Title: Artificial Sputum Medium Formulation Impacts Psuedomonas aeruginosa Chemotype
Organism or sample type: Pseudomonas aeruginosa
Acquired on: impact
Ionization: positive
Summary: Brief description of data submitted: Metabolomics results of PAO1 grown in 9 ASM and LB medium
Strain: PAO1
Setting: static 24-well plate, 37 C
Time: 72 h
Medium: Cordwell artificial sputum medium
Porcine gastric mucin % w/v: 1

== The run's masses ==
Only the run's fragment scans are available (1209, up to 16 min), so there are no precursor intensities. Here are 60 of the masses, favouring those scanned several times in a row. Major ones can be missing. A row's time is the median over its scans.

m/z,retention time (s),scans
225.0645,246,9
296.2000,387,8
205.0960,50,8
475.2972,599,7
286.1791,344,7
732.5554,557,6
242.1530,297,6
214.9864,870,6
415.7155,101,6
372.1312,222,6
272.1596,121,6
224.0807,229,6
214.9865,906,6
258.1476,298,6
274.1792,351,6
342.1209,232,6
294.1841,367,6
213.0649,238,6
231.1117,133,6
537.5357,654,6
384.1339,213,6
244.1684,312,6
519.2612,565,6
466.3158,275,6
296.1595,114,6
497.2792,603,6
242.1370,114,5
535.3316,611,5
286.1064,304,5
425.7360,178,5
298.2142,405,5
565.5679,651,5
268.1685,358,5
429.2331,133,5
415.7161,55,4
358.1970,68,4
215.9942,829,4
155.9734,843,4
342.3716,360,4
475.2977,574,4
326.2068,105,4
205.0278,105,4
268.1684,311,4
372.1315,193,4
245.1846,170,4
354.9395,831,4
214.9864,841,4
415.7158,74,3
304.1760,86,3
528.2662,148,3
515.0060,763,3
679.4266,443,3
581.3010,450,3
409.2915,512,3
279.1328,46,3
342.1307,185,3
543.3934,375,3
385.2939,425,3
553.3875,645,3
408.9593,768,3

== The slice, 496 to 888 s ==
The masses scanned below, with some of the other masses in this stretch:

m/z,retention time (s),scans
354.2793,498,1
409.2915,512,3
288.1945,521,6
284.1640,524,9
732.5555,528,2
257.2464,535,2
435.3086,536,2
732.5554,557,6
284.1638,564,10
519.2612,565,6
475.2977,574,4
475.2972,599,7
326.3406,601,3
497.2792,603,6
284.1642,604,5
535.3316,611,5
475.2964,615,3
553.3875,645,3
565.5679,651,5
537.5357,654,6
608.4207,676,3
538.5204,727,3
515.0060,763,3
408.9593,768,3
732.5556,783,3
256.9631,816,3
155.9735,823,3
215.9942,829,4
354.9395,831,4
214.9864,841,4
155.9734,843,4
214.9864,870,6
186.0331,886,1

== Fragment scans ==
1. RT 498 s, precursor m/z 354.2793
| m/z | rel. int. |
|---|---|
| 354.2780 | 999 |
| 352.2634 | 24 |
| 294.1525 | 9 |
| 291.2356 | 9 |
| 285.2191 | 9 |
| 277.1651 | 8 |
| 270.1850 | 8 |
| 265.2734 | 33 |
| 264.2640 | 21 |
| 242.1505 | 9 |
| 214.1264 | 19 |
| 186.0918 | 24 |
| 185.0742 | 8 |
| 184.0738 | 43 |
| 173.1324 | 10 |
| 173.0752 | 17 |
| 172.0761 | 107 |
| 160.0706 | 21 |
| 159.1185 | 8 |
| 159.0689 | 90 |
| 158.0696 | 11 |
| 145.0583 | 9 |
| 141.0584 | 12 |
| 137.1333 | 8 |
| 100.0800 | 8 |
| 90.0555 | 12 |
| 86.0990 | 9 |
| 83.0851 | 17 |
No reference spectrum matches. No confident formula. Fragments with one fitting formula: 173.1324 C13H17+, 90.0555 C3H8NO2+, 83.0851 C6H11+.

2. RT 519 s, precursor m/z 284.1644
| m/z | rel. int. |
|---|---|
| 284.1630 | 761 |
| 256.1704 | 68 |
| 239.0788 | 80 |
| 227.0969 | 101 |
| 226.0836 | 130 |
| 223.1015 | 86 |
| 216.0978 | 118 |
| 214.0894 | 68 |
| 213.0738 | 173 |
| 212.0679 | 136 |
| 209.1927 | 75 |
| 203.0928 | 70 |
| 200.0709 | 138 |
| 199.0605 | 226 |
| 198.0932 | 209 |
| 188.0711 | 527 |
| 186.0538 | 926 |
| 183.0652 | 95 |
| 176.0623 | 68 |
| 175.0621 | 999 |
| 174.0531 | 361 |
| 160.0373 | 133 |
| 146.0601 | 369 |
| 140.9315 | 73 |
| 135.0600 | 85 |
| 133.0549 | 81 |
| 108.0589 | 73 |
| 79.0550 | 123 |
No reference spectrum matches. Candidate ion formulas, none certain: C18H22NO2+ 0.79. The first would be C18H21NO2 as [M+H]+. Under C18H22NO2+: fragments: 226.0836 C14H12NO2+, 212.0679 C13H10NO2+, 200.0709 C12H10NO2+, 188.0711 C11H10NO2+, 186.0538 C11H8NO2+, 174.0531 C10H8NO2+, 160.0373 C9H6NO2+, 146.0601 C9H8NO+, 79.0550 C6H7+.

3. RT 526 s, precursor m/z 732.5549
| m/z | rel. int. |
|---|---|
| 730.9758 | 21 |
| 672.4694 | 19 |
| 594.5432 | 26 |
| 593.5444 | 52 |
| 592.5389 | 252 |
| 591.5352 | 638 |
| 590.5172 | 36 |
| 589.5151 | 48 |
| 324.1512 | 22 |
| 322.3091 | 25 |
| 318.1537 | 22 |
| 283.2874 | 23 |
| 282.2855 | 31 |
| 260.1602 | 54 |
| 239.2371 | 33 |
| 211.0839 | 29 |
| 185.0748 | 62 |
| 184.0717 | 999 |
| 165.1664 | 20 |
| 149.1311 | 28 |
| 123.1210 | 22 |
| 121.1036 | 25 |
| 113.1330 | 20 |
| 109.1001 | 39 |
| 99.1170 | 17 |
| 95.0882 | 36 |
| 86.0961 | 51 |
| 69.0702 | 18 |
Composition C40H79NO8P+; not identified further. Class: Glycerophospholipids.
Peaks:
  86.0961 C5H12N+
  184.0717 C5H15NO4P+
  589.5151 C38H69O4+
  591.5352 C38H71O4+

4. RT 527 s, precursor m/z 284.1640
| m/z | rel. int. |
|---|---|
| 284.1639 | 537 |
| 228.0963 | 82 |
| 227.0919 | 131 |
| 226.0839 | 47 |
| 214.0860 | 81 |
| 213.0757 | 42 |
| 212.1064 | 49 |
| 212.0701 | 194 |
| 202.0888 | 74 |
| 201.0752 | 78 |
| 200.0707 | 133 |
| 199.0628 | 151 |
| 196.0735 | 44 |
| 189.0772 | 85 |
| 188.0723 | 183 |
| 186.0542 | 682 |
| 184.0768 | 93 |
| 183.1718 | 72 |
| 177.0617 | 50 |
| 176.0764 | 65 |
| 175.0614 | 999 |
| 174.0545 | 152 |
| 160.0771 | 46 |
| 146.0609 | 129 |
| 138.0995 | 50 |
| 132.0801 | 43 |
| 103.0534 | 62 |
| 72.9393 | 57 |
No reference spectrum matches. Candidate ion formulas, none certain: C18H22NO2+ 0.88. The first would be C18H21NO2 as [M+H]+. Under C18H22NO2+: fragment formulas: 226.0839 C14H12NO2+, 214.0860 C13H12NO2+, 212.1064 C14H14NO+, 212.0701 C13H10NO2+, 200.0707 C12H10NO2+, 196.0735 C13H10NO+, 186.0542 C11H8NO2+, 174.0545 C10H8NO2+, 132.0801 C9H10N+, 103.0534 C8H7+.

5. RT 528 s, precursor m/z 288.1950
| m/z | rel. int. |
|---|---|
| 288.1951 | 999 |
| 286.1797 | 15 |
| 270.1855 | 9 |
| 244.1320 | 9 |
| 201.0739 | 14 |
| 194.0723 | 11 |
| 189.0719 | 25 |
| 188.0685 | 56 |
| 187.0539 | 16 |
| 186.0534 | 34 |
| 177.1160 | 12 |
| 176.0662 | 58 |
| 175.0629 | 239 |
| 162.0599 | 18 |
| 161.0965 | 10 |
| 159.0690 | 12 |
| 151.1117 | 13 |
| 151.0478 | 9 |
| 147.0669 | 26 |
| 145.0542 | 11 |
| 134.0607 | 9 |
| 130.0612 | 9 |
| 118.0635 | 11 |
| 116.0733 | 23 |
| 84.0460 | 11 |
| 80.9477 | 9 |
Composition C18H26NO2+; not identified further. A better scan would help confirm this.
Peaks:
  118.0635 C8H8N+
  147.0669 C9H9NO+•
  151.1117 C10H15O+
  161.0965 C11H13O+
  175.0629 C10H9NO2+•
  188.0685 C11H10NO2+
  288.1951 C18H26NO2+ (precursor)

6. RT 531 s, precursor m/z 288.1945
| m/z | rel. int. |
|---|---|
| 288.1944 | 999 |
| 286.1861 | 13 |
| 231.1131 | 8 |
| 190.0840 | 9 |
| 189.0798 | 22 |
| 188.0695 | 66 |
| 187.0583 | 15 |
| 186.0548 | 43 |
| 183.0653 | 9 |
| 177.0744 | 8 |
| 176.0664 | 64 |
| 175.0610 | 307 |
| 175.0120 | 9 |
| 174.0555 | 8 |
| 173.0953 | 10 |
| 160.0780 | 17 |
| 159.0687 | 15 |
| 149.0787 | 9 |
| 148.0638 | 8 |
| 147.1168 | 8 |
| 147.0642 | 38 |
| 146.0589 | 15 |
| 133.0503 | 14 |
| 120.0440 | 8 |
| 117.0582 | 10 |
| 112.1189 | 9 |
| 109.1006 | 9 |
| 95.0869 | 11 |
Composition C18H26NO2+; not identified further. Class: Quinolines and derivatives. A better scan would help confirm this.
Peaks:
  146.0589 C9H8NO+
  175.0610 C10H9NO2+•
  188.0695 C11H10NO2+
  288.1944 C18H26NO2+ (precursor)

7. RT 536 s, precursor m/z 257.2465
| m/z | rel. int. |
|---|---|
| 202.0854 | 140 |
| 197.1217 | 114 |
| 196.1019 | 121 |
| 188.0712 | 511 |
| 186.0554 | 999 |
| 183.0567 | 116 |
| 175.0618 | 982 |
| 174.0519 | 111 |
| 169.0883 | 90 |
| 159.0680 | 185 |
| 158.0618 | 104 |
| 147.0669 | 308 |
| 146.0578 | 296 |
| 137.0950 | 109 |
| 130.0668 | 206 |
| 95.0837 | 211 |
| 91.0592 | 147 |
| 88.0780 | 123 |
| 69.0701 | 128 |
Tentative composition C16H33O2+. A better scan would help confirm this. Much of the strong signal is not assigned to this ion.

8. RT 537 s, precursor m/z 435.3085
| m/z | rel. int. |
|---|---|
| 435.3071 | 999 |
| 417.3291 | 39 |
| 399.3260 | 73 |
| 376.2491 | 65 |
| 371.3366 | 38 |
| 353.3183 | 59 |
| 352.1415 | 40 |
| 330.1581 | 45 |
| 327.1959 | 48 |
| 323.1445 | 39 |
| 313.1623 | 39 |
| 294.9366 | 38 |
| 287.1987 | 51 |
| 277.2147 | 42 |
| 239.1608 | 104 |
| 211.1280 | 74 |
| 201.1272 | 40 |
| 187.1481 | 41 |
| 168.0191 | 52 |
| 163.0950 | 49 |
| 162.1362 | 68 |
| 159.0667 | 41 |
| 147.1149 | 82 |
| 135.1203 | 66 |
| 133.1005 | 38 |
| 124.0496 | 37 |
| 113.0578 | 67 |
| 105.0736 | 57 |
Tentative composition C26H43O5+.

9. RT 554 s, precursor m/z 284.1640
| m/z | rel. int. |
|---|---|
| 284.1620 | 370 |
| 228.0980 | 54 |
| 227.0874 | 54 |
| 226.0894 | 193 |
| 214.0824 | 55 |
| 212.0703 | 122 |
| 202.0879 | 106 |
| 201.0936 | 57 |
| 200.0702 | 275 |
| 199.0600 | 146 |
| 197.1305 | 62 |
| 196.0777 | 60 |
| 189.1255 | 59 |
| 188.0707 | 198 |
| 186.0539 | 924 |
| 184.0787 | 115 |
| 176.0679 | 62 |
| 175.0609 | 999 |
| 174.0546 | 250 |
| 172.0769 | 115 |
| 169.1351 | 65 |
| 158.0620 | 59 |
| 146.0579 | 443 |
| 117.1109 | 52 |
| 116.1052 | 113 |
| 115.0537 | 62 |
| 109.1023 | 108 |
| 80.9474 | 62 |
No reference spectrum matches. No confident formula. Fragments with one fitting formula: 115.0537 C9H7+.

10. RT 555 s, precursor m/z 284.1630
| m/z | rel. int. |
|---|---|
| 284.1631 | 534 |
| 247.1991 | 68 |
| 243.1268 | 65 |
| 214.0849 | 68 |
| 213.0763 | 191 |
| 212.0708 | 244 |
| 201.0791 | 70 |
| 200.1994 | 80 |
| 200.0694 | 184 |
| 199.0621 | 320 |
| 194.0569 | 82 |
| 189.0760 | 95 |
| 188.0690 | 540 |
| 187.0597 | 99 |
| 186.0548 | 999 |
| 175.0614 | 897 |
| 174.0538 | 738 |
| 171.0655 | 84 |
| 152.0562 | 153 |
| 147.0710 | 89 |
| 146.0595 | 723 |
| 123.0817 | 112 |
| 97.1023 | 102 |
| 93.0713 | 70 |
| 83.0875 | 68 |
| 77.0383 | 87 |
Tentative composition C18H22NO2+. The call may need more than this one scan.
Peaks:
  77.0383 C6H5+
  146.0595 C9H8NO+
  174.0538 C10H8NO2+
  175.0614 C10H9NO2+•
  186.0548 C11H8NO2+ loss of C7H14
  188.0690 C11H10NO2+ loss of C7H12
  199.0621 C12H9NO2+•
  200.0694 C12H10NO2+ loss of C6H12
  212.0708 C13H10NO2+ loss of C5H12
  213.0763 C13H11NO2+•
  214.0849 C13H12NO2+ loss of C5H10
  284.1631 C18H22NO2+ (precursor)
Structure candidates for C18H21NO2 [M+H]+, most likely first:
  CCCCCC=CC=Cc1cc(=O)c2ccccc2n1O (in silico) 10%
  none of these 90%

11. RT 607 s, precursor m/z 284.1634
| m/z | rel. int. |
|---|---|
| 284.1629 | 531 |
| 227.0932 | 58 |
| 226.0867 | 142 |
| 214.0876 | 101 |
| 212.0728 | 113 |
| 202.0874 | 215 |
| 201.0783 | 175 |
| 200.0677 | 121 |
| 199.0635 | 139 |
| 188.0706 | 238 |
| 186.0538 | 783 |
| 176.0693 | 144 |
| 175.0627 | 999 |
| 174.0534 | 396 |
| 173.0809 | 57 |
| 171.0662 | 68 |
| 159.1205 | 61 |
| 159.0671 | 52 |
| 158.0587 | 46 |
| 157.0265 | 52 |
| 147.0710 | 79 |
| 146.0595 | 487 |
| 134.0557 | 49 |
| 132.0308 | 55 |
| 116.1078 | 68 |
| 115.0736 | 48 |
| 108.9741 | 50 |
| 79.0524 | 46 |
C18H22NO2+ fits the precursor's mass; [M+H]+ of C18H21NO2. Structure not assigned.
Peaks:
  115.0736 C6H11O2+
  146.0595 C9H8NO+
  158.0587 C10H8NO+
  174.0534 C10H8NO2+
  175.0627 C10H9NO2+•
  176.0693 C10H10NO2+
  186.0538 C11H8NO2+ loss of C7H14
  188.0706 C11H10NO2+ loss of C7H12
  201.0783 C12H11NO2+•
  226.0867 C14H12NO2+ loss of C4H10
  284.1629 C18H22NO2+ (precursor)

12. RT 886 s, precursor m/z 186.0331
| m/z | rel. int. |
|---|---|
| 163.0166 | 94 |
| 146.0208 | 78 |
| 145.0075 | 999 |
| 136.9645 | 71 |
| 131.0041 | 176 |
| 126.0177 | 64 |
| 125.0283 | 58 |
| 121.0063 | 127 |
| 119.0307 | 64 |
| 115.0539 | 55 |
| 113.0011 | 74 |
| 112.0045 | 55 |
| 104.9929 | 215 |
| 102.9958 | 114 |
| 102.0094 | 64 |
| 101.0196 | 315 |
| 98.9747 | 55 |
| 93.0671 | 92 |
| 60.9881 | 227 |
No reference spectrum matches. No confident formula.

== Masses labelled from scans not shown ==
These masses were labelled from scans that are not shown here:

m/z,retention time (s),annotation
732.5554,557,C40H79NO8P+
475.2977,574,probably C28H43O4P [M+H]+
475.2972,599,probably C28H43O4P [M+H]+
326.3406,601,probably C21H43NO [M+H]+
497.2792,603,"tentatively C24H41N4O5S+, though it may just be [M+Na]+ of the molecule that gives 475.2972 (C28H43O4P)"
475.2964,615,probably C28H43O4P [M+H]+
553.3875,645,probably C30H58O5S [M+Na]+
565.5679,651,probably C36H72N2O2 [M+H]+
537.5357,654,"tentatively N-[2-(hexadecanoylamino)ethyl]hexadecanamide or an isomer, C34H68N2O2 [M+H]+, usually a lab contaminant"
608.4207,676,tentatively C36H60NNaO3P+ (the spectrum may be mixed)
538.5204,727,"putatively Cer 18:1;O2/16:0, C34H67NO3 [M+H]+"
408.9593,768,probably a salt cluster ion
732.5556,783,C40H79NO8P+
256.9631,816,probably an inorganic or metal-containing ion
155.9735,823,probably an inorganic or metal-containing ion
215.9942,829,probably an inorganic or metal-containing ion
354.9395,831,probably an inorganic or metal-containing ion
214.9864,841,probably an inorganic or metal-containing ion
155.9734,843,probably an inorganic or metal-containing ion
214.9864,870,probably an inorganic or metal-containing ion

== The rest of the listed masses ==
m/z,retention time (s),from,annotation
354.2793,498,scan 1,unassigned
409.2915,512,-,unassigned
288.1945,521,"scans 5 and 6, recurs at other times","probably C18H26NO2+ (perhaps background, or a peak's tail)"
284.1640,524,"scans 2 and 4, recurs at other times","unassigned (perhaps background, or a peak's tail)"
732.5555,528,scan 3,C40H79NO8P+
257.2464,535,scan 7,tentatively C16H33O2+ (the spectrum may be mixed)
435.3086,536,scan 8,tentatively C26H43O5+
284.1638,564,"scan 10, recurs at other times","tentatively C18H22NO2+ (perhaps background, or a peak's tail)"
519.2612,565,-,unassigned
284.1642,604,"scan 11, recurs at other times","probably C18H21NO2 [M+H]+ (perhaps background, or a peak's tail)"
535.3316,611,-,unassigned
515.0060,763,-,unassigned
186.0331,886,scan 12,unassigned